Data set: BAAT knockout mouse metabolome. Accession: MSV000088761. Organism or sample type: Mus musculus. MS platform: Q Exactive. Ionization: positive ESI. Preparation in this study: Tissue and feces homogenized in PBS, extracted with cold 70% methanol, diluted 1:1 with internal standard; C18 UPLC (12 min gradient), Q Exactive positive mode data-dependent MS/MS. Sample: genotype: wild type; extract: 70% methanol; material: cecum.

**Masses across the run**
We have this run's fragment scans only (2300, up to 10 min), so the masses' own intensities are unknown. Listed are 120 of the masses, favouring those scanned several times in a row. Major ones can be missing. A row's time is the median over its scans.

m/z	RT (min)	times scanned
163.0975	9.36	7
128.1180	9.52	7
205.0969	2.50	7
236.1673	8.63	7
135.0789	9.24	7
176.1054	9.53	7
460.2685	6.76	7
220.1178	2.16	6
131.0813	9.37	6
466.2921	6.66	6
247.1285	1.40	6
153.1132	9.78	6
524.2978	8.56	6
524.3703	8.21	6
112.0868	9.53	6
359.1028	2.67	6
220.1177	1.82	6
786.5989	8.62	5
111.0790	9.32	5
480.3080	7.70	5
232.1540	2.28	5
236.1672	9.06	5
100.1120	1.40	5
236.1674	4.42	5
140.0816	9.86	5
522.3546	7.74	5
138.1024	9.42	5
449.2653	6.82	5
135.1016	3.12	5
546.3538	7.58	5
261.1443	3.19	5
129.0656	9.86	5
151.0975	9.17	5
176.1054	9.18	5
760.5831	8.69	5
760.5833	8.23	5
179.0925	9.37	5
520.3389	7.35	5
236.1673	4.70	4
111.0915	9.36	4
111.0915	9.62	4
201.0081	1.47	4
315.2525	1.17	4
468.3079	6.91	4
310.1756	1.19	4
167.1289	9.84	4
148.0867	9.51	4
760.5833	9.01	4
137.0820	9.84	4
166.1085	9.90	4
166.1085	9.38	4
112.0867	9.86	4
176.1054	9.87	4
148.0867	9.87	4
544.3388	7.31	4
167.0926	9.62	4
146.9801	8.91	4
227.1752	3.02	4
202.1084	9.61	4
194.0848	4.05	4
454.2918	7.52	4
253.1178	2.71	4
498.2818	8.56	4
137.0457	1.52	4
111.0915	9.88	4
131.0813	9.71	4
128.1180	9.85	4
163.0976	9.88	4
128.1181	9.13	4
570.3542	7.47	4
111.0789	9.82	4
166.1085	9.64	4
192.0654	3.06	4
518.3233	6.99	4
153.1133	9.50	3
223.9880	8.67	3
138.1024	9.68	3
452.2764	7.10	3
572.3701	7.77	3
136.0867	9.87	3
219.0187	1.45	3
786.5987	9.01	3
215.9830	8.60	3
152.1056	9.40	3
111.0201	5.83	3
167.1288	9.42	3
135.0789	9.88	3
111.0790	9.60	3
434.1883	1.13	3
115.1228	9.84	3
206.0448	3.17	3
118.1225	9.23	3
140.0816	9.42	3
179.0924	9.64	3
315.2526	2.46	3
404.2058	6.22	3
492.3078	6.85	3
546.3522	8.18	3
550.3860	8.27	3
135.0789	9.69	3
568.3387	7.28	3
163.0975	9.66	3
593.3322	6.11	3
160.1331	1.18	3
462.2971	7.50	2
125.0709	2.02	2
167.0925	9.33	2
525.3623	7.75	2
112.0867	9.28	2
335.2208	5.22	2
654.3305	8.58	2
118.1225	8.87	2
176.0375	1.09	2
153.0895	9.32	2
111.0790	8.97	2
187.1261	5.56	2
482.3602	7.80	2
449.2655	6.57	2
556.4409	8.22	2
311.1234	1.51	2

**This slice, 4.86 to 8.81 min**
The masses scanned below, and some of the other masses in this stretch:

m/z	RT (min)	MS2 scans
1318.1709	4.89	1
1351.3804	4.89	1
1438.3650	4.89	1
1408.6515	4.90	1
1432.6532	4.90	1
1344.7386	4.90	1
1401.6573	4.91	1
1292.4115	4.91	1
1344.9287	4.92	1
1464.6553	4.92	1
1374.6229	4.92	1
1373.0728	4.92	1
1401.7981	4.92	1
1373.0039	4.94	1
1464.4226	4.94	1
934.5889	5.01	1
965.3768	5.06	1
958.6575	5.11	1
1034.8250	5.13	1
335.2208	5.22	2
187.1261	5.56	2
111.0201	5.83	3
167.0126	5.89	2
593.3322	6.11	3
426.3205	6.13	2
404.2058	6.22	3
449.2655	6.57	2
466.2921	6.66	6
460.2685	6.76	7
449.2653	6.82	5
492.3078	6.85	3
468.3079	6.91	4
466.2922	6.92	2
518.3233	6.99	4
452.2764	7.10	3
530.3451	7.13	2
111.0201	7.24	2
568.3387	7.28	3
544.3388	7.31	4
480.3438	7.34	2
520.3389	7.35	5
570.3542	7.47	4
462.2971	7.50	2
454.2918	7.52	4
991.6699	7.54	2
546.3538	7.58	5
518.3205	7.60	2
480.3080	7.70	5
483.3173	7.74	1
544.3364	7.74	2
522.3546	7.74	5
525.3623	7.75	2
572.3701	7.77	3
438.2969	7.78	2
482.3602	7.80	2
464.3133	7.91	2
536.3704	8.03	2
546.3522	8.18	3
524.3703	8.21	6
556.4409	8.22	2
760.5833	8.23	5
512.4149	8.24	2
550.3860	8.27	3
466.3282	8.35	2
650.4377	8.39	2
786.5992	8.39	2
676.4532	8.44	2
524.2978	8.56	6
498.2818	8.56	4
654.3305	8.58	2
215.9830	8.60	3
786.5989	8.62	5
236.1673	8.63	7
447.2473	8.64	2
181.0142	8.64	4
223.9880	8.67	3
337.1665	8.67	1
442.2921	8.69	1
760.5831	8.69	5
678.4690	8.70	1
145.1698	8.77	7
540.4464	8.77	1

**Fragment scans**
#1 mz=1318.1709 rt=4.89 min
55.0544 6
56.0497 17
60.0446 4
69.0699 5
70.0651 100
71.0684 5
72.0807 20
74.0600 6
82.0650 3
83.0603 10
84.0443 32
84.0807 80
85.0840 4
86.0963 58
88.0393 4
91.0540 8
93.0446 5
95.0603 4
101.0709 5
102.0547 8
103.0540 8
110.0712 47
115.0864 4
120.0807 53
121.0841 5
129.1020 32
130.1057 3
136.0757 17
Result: Small ions: 136.0757 C8H10NO+, 129.1020 C6H13N2O+, 120.0807 C8H10N+, 110.0712 C5H8N3+, 103.0540 C8H7+, 102.0547 C4H8NO2+, 101.0709 C4H9N2O+, 93.0446 C5H5N2+, 91.0540 C7H7+, 86.0963 C5H12N+, 84.0807 C5H10N+, 84.0443 C4H6NO+, 83.0603 C4H7N2+, 74.0600 C3H8NO+, 72.0807 C4H10N+, 70.0651 C4H8N+, 69.0699 C5H9+, 56.0497 C3H6N+, 55.0544 C4H7+. Formula: undetermined. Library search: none.

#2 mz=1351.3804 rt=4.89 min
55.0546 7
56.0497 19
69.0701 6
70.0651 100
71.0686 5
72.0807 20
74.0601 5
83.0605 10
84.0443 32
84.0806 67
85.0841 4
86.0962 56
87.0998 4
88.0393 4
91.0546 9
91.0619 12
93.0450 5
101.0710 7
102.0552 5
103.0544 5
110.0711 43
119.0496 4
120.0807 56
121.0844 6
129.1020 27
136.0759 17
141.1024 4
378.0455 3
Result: Small ions: 136.0759 C8H10NO+, 129.1020 C6H13N2O+, 120.0807 C8H10N+, 110.0711 C5H8N3+, 103.0544 C8H7+, 101.0710 C4H9N2O+, 93.0450 C5H5N2+, 91.0546 C7H7+, 86.0962 C5H12N+, 84.0806 C5H10N+, 84.0443 C4H6NO+, 83.0605 C4H7N2+, 74.0601 C3H8NO+, 72.0807 C4H10N+, 70.0651 C4H8N+, 69.0701 C5H9+, 56.0497 C3H6N+, 55.0546 C4H7+. Formula: undetermined. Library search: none.

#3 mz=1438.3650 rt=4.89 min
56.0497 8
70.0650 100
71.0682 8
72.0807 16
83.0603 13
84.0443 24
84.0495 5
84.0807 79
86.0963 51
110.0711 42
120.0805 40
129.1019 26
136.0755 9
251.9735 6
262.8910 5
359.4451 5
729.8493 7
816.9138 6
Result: Small ions: 136.0755 C8H10NO+, 129.1019 C6H13N2O+, 120.0805 C8H10N+, 110.0711 C5H8N3+, 86.0963 C5H12N+, 84.0807 C5H10N+, 84.0443 C4H6NO+, 83.0603 C4H7N2+, 72.0807 C4H10N+, 70.0650 C4H8N+, 56.0497 C3H6N+. Formula: undetermined. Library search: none.

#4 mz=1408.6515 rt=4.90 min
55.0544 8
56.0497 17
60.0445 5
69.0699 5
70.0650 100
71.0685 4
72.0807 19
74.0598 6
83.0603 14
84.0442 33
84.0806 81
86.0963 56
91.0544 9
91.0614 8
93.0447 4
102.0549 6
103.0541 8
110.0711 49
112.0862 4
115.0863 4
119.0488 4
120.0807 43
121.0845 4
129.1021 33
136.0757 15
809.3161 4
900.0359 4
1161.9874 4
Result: Ion formula probably C74H91KN13O13+. Another ion of the same compound would help confirm this.
Peaks:
m/z 55.0544 C4H7+
m/z 56.0497 C3H6N+
m/z 60.0445 C2H6NO+
m/z 69.0699 C5H9+
m/z 70.0650 C4H8N+
m/z 72.0807 C4H10N+
m/z 74.0598 C3H8NO+
m/z 83.0603 C4H7N2+
m/z 84.0442 C4H6NO+
m/z 84.0806 C5H10N+
m/z 86.0963 C5H12N+
m/z 91.0544 C7H7+
m/z 102.0549 C4H8NO2+
m/z 103.0541 C8H7+
m/z 110.0711 C5H8N3+
m/z 112.0862 C5H10N3+
m/z 115.0863 C5H11N2O+
m/z 119.0488 C8H7O+
m/z 120.0807 C8H10N+
m/z 129.1021 C6H13N2O+
m/z 136.0757 C8H10NO+

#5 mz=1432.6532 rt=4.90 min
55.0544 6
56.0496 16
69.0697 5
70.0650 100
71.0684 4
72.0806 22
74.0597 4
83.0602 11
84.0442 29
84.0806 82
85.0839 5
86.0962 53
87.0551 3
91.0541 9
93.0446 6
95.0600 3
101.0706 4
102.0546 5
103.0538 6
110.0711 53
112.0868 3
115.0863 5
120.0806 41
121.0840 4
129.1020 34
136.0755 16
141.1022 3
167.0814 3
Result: Small ions: 136.0755 C8H10NO+, 129.1020 C6H13N2O+, 120.0806 C8H10N+, 115.0863 C5H11N2O+, 110.0711 C5H8N3+, 103.0538 C8H7+, 102.0546 C4H8NO2+, 93.0446 C5H5N2+, 91.0541 C7H7+, 86.0962 C5H12N+, 84.0806 C5H10N+, 84.0442 C4H6NO+, 83.0602 C4H7N2+, 72.0806 C4H10N+, 70.0650 C4H8N+, 56.0496 C3H6N+, 55.0544 C4H7+. Formula: undetermined. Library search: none.

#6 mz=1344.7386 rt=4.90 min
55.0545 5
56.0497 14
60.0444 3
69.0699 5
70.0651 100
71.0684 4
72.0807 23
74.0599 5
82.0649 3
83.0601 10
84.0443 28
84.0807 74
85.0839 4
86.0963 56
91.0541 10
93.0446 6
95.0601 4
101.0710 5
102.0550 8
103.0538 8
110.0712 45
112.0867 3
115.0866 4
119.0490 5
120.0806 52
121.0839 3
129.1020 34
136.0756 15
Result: Small ions: 136.0756 C8H10NO+, 129.1020 C6H13N2O+, 120.0806 C8H10N+, 110.0712 C5H8N3+, 103.0538 C8H7+, 102.0550 C4H8NO2+, 101.0710 C4H9N2O+, 93.0446 C5H5N2+, 91.0541 C7H7+, 86.0963 C5H12N+, 84.0807 C5H10N+, 84.0443 C4H6NO+, 83.0601 C4H7N2+, 72.0807 C4H10N+, 70.0651 C4H8N+, 69.0699 C5H9+, 56.0497 C3H6N+. Formula: undetermined. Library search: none.

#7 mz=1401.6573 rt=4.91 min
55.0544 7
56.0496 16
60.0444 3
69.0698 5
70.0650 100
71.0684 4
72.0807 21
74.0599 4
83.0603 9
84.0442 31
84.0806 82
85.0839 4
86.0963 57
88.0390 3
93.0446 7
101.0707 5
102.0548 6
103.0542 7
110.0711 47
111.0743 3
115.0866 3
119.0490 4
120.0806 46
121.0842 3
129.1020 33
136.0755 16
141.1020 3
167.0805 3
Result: Small ions: 136.0755 C8H10NO+, 129.1020 C6H13N2O+, 120.0806 C8H10N+, 110.0711 C5H8N3+, 103.0542 C8H7+, 102.0548 C4H8NO2+, 101.0707 C4H9N2O+, 93.0446 C5H5N2+, 86.0963 C5H12N+, 84.0806 C5H10N+, 84.0442 C4H6NO+, 83.0603 C4H7N2+, 72.0807 C4H10N+, 70.0650 C4H8N+, 56.0496 C3H6N+, 55.0544 C4H7+. Formula: undetermined. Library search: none.

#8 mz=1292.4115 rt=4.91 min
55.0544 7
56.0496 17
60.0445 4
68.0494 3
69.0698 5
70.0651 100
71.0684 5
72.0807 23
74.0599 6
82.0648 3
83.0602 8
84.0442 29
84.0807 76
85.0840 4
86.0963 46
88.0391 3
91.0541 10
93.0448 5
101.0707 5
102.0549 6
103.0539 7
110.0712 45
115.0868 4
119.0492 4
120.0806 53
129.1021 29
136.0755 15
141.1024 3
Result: Small ions: 136.0755 C8H10NO+, 129.1021 C6H13N2O+, 120.0806 C8H10N+, 110.0712 C5H8N3+, 103.0539 C8H7+, 102.0549 C4H8NO2+, 91.0541 C7H7+, 86.0963 C5H12N+, 84.0807 C5H10N+, 84.0442 C4H6NO+, 83.0602 C4H7N2+, 74.0599 C3H8NO+, 72.0807 C4H10N+, 70.0651 C4H8N+, 56.0496 C3H6N+, 55.0544 C4H7+. Formula: undetermined. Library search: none.

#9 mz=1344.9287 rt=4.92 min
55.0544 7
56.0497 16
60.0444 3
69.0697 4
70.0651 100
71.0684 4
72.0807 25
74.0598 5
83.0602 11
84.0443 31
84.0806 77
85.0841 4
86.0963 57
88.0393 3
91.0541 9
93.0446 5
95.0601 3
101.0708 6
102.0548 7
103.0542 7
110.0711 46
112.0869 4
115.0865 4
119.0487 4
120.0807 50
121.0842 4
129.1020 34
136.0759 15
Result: Small ions: 136.0759 C8H10NO+, 129.1020 C6H13N2O+, 120.0807 C8H10N+, 110.0711 C5H8N3+, 103.0542 C8H7+, 102.0548 C4H8NO2+, 101.0708 C4H9N2O+, 93.0446 C5H5N2+, 91.0541 C7H7+, 86.0963 C5H12N+, 84.0806 C5H10N+, 84.0443 C4H6NO+, 83.0602 C4H7N2+, 72.0807 C4H10N+, 70.0651 C4H8N+, 56.0497 C3H6N+, 55.0544 C4H7+. Formula: undetermined. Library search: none.

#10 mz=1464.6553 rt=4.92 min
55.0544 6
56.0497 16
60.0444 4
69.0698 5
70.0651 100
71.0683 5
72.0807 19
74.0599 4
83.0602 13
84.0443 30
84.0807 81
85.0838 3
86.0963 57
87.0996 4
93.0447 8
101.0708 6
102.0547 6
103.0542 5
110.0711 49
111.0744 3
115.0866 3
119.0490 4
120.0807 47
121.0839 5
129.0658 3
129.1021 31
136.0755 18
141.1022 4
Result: Small ions: 136.0755 C8H10NO+, 129.1021 C6H13N2O+, 120.0807 C8H10N+, 110.0711 C5H8N3+, 103.0542 C8H7+, 102.0547 C4H8NO2+, 101.0708 C4H9N2O+, 93.0447 C5H5N2+, 86.0963 C5H12N+, 84.0807 C5H10N+, 84.0443 C4H6NO+, 83.0602 C4H7N2+, 72.0807 C4H10N+, 70.0651 C4H8N+, 69.0698 C5H9+, 56.0497 C3H6N+, 55.0544 C4H7+. Formula: undetermined. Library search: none.

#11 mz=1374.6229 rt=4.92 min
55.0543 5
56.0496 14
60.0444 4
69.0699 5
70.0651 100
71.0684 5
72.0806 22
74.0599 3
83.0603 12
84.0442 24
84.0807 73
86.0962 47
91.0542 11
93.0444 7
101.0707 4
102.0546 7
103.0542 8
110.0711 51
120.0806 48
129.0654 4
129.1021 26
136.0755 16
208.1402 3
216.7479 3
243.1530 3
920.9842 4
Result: Small ions: 136.0755 C8H10NO+, 129.1021 C6H13N2O+, 120.0806 C8H10N+, 110.0711 C5H8N3+, 103.0542 C8H7+, 102.0546 C4H8NO2+, 93.0444 C5H5N2+, 91.0542 C7H7+, 86.0962 C5H12N+, 84.0807 C5H10N+, 84.0442 C4H6NO+, 83.0603 C4H7N2+, 72.0806 C4H10N+, 70.0651 C4H8N+, 69.0699 C5H9+, 56.0496 C3H6N+, 55.0543 C4H7+. Formula: undetermined. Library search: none.

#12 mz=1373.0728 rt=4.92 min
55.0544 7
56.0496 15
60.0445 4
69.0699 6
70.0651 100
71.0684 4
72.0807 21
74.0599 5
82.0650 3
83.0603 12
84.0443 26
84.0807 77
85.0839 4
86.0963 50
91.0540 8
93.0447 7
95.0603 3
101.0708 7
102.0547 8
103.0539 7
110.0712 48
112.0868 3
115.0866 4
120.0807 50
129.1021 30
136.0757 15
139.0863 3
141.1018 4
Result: Small ions: 136.0757 C8H10NO+, 129.1021 C6H13N2O+, 120.0807 C8H10N+, 110.0712 C5H8N3+, 103.0539 C8H7+, 102.0547 C4H8NO2+, 101.0708 C4H9N2O+, 93.0447 C5H5N2+, 91.0540 C7H7+, 86.0963 C5H12N+, 84.0807 C5H10N+, 84.0443 C4H6NO+, 83.0603 C4H7N2+, 72.0807 C4H10N+, 70.0651 C4H8N+, 69.0699 C5H9+, 56.0496 C3H6N+, 55.0544 C4H7+. Formula: undetermined. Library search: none.

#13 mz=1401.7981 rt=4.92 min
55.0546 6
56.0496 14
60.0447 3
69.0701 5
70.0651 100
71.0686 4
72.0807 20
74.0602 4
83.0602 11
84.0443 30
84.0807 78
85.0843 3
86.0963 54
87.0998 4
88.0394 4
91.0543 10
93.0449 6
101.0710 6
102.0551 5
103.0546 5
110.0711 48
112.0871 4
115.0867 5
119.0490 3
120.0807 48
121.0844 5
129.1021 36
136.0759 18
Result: Small ions: 136.0759 C8H10NO+, 129.1021 C6H13N2O+, 120.0807 C8H10N+, 110.0711 C5H8N3+, 103.0546 C8H7+, 102.0551 C4H8NO2+, 101.0710 C4H9N2O+, 93.0449 C5H5N2+, 91.0543 C7H7+, 86.0963 C5H12N+, 84.0807 C5H10N+, 84.0443 C4H6NO+, 83.0602 C4H7N2+, 72.0807 C4H10N+, 70.0651 C4H8N+, 56.0496 C3H6N+, 55.0546 C4H7+. Formula: undetermined. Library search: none.

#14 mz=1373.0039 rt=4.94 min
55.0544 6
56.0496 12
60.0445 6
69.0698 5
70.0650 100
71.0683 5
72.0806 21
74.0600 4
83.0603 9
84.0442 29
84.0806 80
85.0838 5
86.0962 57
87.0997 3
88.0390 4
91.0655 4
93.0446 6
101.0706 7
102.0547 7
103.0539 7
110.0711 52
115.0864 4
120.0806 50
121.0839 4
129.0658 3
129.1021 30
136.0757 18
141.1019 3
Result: Small ions: 136.0757 C8H10NO+, 129.1021 C6H13N2O+, 120.0806 C8H10N+, 110.0711 C5H8N3+, 103.0539 C8H7+, 102.0547 C4H8NO2+, 101.0706 C4H9N2O+, 93.0446 C5H5N2+, 86.0962 C5H12N+, 84.0806 C5H10N+, 84.0442 C4H6NO+, 83.0603 C4H7N2+, 72.0806 C4H10N+, 70.0650 C4H8N+, 60.0445 C2H6NO+, 56.0496 C3H6N+, 55.0544 C4H7+. Formula: undetermined. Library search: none.

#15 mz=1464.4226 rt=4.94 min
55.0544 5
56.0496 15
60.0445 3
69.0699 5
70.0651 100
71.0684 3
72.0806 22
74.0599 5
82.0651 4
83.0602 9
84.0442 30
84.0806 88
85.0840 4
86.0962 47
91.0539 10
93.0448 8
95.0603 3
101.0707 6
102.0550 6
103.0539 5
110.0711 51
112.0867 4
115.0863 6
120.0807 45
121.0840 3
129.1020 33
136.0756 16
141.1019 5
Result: Small ions: 141.1019 C7H13N2O+, 136.0756 C8H10NO+, 129.1020 C6H13N2O+, 120.0807 C8H10N+, 115.0863 C5H11N2O+, 110.0711 C5H8N3+, 102.0550 C4H8NO2+, 101.0707 C4H9N2O+, 93.0448 C5H5N2+, 91.0539 C7H7+, 86.0962 C5H12N+, 84.0806 C5H10N+, 84.0442 C4H6NO+, 83.0602 C4H7N2+, 74.0599 C3H8NO+, 72.0806 C4H10N+, 70.0651 C4H8N+, 56.0496 C3H6N+. Formula: undetermined. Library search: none.

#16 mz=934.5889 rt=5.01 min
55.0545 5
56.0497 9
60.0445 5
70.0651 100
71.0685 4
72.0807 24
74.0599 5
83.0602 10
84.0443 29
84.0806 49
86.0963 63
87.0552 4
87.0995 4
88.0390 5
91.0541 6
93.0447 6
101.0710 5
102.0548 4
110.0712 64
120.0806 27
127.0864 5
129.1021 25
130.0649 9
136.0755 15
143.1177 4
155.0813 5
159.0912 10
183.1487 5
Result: Small ions: 159.0912 C10H11N2+, 155.0813 C7H11N2O2+, 136.0755 C8H10NO+, 130.0649 C9H8N+, 129.1021 C6H13N2O+, 120.0806 C8H10N+, 110.0712 C5H8N3+, 101.0710 C4H9N2O+, 93.0447 C5H5N2+, 91.0541 C7H7+, 86.0963 C5H12N+, 84.0806 C5H10N+, 84.0443 C4H6NO+, 83.0602 C4H7N2+, 72.0807 C4H10N+, 70.0651 C4H8N+, 56.0497 C3H6N+, 55.0545 C4H7+. Formula: undetermined. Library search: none.

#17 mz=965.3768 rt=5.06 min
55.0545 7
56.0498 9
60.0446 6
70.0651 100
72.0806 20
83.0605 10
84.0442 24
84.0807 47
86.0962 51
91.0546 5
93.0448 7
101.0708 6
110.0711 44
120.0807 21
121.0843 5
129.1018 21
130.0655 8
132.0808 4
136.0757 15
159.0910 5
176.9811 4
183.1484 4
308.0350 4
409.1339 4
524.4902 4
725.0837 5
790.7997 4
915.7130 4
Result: Small ions: 159.0910 C10H11N2+, 136.0757 C8H10NO+, 130.0655 C9H8N+, 129.1018 C6H13N2O+, 120.0807 C8H10N+, 110.0711 C5H8N3+, 101.0708 C4H9N2O+, 93.0448 C5H5N2+, 86.0962 C5H12N+, 84.0807 C5H10N+, 84.0442 C4H6NO+, 83.0605 C4H7N2+, 72.0806 C4H10N+, 70.0651 C4H8N+, 60.0446 C2H6NO+, 56.0498 C3H6N+, 55.0545 C4H7+. Formula: undetermined. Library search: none.

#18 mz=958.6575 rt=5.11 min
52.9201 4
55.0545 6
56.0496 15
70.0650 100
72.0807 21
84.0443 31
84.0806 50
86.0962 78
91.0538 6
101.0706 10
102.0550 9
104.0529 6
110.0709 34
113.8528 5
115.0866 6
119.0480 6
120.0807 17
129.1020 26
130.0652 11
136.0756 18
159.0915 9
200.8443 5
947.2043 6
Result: Small ions: 159.0915 C10H11N2+, 136.0756 C8H10NO+, 130.0652 C9H8N+, 129.1020 C6H13N2O+, 120.0807 C8H10N+, 115.0866 C5H11N2O+, 110.0709 C5H8N3+, 102.0550 C4H8NO2+, 101.0706 C4H9N2O+, 91.0538 C7H7+, 86.0962 C5H12N+, 84.0806 C5H10N+, 84.0443 C4H6NO+, 72.0807 C4H10N+, 70.0650 C4H8N+, 56.0496 C3H6N+, 55.0545 C4H7+. Formula: undetermined. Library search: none.

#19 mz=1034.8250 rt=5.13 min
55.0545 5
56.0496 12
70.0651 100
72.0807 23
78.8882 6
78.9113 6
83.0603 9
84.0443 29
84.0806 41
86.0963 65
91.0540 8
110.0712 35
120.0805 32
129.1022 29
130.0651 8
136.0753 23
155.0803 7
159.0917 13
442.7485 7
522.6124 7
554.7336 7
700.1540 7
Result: Small ions: 159.0917 C10H11N2+, 136.0753 C8H10NO+, 130.0651 C9H8N+, 129.1022 C6H13N2O+, 120.0805 C8H10N+, 110.0712 C5H8N3+, 91.0540 C7H7+, 86.0963 C5H12N+, 84.0806 C5H10N+, 84.0443 C4H6NO+, 83.0603 C4H7N2+, 72.0807 C4H10N+, 70.0651 C4H8N+, 56.0496 C3H6N+. Formula: undetermined. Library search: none.

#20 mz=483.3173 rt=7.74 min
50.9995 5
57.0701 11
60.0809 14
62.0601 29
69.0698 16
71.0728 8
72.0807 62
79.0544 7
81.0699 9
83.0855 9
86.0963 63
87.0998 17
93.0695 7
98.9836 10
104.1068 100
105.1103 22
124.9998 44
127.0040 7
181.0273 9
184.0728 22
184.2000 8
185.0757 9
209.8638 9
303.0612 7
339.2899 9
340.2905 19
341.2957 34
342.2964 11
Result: Small ions: 104.1068 C5H14NO+, 93.0695 C7H9+, 86.0963 C5H12N+, 83.0855 C6H11+, 81.0699 C6H9+, 79.0544 C6H7+, 72.0807 C4H10N+, 69.0698 C5H9+, 62.0601 C2H8NO+, 60.0809 C3H10N+, 57.0701 C4H9+. Formula: undetermined. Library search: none.

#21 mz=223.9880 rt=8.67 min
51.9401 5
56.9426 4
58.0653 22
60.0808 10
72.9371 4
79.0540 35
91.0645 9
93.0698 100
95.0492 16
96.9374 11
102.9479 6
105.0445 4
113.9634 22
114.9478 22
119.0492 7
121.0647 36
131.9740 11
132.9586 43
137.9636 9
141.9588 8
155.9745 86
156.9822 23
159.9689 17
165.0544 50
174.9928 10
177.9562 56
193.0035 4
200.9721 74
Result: Reads as inorganic or metal-containing ion.

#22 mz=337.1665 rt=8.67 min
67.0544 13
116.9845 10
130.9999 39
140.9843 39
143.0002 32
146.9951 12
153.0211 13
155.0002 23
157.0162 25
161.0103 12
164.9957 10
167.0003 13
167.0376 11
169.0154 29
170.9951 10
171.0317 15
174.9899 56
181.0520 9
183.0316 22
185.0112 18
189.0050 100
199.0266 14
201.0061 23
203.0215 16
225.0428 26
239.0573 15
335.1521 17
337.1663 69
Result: Reads as metal adduct ion.

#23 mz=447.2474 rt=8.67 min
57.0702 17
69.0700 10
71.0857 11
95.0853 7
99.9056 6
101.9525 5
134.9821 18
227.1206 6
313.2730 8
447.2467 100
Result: Ion formula probably C20H41NaO7P+.
Peaks:
m/z 57.0702 C4H9+
m/z 69.0700 C5H9+
m/z 71.0857 C5H11+
m/z 95.0853 C7H11+
m/z 134.9821 CH5NaO4P+
m/z 313.2730 C19H37O3+
m/z 447.2467 precursor

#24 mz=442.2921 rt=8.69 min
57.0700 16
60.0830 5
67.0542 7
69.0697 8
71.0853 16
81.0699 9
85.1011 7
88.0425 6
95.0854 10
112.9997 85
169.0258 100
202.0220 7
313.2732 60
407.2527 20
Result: Tentatively CCCCCCCCCCCCCCCC(=O)OCC(O)COP(=O)(O)OC or a related isomer (C20H41O7P, [M+NH4]+). Class: Glycerophospholipids.
Peaks:
m/z 57.0700 C4H9+
m/z 67.0542 C5H7+
m/z 69.0697 C5H9+
m/z 71.0853 C5H11+
m/z 81.0699 C6H9+
m/z 85.1011 C6H13+
m/z 95.0854 C7H11+
m/z 112.9997 CH6O4P+
m/z 169.0258 C4H10O5P+
m/z 313.2732 C19H37O3+

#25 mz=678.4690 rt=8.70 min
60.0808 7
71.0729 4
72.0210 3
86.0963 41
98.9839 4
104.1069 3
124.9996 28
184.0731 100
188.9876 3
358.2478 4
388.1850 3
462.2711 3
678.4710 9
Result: Ion C35H69NO9P+, likely [M+H]+ of C35H68NO9P; structure open. Class: Glycerophospholipids.
Peaks:
m/z 60.0808 C3H10N+
m/z 86.0963 C5H12N+
m/z 124.9996 C2H6O4P+
m/z 184.0731 C5H15NO4P+
m/z 678.4710 precursor

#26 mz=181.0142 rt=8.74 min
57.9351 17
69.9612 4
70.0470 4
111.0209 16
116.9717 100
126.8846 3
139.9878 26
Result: Reads as inorganic or metal-containing ion.

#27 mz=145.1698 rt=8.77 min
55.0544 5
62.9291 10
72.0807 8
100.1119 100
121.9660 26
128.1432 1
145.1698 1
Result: Ion formula probably C8H21N2+.
Ranked candidates for C8H20N2 [M+H]+:
1-N,1-N,3-N,3-N-tetramethylbutane-1,3-diamine, CC(CCN(C)C)N(C)C: 10%
N',N'-dimethylhexane-1,6-diamine, CN(C)CCCCCCN: 7%
N,N'-diethylbutane-1,4-diamine, CCNCCCCNCC: 4%
something else: 79%
Peaks:
m/z 55.0544 C4H7+
m/z 72.0807 C4H10N+
m/z 100.1119 C6H14N+
m/z 145.1698 precursor

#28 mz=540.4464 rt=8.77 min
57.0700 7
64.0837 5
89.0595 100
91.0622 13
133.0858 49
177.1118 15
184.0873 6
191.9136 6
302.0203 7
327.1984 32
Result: Tentatively CCCCCCCCCCCCCCOCCOCCOCCOCCOCCOCCOCCO or a related isomer (C28H58O8, [M+NH4]+). Class: Organooxygen compounds.
Peaks:
m/z 57.0700 C4H9+

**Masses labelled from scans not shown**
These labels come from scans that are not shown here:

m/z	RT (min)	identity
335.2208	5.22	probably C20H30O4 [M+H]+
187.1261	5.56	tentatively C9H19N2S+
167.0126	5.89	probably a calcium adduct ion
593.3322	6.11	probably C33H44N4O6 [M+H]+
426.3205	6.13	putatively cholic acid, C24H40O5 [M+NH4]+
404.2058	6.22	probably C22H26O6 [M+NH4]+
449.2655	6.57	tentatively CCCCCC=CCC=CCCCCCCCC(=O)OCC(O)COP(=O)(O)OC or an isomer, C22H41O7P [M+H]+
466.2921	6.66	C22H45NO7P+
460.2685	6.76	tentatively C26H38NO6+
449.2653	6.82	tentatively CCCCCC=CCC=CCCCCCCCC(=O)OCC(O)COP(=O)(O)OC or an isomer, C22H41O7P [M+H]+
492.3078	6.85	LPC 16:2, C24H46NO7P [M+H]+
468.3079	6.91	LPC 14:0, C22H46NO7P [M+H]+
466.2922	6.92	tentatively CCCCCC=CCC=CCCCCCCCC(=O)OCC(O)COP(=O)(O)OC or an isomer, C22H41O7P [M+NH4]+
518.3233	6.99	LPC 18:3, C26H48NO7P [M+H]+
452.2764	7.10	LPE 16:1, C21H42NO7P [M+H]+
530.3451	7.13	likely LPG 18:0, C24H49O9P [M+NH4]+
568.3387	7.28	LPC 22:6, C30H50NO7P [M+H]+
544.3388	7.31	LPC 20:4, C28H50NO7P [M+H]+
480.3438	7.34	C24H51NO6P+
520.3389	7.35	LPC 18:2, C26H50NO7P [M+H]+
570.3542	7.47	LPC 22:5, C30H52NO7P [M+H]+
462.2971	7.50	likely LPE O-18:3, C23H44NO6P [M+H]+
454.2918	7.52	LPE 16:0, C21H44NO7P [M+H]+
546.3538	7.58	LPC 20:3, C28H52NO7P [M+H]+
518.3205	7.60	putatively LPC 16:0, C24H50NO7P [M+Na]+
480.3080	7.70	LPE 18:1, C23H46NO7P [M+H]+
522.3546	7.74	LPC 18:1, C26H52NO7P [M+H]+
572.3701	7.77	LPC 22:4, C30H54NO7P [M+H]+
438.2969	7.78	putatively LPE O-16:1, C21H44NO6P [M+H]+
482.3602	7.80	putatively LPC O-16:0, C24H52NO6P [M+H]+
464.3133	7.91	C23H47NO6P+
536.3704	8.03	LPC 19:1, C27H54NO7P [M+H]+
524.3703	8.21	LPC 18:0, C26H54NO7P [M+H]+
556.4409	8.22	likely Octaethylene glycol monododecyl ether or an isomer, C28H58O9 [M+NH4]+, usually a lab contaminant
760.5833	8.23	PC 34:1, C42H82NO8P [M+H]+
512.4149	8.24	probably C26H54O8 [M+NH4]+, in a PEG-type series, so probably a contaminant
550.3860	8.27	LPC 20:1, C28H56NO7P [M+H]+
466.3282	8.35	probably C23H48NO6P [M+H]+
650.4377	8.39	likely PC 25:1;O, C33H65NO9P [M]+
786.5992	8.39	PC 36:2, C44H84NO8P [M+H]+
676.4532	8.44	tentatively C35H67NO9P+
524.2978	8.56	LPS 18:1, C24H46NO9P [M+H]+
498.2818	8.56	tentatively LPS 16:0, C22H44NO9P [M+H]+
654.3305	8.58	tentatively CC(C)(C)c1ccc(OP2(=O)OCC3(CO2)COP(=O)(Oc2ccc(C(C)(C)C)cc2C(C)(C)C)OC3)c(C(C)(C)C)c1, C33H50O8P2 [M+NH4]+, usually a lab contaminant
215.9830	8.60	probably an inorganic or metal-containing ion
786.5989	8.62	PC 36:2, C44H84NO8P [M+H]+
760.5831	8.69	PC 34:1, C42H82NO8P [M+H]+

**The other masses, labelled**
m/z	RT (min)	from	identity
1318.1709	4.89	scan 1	unlabelled
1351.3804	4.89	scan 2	unlabelled
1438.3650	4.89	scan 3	unlabelled
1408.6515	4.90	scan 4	tentatively C74H91KN13O13+
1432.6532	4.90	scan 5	unlabelled
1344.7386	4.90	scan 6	unlabelled
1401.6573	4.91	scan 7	unlabelled
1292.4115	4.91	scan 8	unlabelled
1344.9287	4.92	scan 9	unlabelled
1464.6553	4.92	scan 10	unlabelled
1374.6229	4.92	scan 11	unlabelled
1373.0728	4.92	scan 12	unlabelled
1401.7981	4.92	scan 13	unlabelled
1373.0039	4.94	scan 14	unlabelled
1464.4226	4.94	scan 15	unlabelled
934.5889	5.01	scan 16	unlabelled
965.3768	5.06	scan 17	unlabelled
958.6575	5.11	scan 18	unlabelled
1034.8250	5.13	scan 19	unlabelled
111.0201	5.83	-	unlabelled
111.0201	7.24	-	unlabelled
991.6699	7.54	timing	probably [2M+H]+ of the molecule that gives 518.3205 (putatively LPC 16:0)
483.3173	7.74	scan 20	unlabelled
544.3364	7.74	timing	probably [M+Na]+ of the molecule that gives 522.3546 (LPC 18:1)
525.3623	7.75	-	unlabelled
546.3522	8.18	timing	probably [M+Na]+ of the molecule that gives 524.3703 (LPC 18:0)
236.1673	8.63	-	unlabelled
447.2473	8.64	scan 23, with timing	probably [M+Na]+ of the molecule that gives 442.2921 (tentatively CCCCCCCCCCCCCCCC(=O)OCC(O)COP(=O)(O)OC or an isomer)
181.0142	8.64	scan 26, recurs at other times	probably an inorganic or metal-containing ion (perhaps background, or a peak's tail)
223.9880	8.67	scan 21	probably an inorganic or metal-containing ion
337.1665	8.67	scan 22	probably a metal adduct ion
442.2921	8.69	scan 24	tentatively CCCCCCCCCCCCCCCC(=O)OCC(O)COP(=O)(O)OC or an isomer, C20H41O7P [M+NH4]+
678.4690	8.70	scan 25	probably C35H68NO9P [M+H]+
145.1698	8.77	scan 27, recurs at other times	tentatively C8H21N2+ (perhaps background, or a peak's tail)
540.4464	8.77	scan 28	tentatively CCCCCCCCCCCCCCOCCOCCOCCOCCOCCOCCOCCO or an isomer, C28H58O8 [M+NH4]+, usually a lab contaminant

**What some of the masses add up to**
- At 7.60 min, 2 masses probably come from one molecule, putatively LPC 16:0 (C24H50NO7P): 518.3205 [M+Na]+ and 991.6699 [2M+H]+.
- At 7.74 min, 2 masses probably come from one molecule, LPC 18:1 (C26H52NO7P): 522.3546 [M+H]+ and 544.3364 [M+Na]+.
- At 8.21 min, 2 masses probably come from one molecule, LPC 18:0 (C26H54NO7P): 524.3703 [M+H]+ and 546.3522 [M+Na]+.
- At 8.69 min, 2 masses probably come from one molecule, tentatively CCCCCCCCCCCCCCCC(=O)OCC(O)COP(=O)(O)OC or an isomer (C20H41O7P): 442.2921 [M+NH4]+ and 447.2473 [M+Na]+.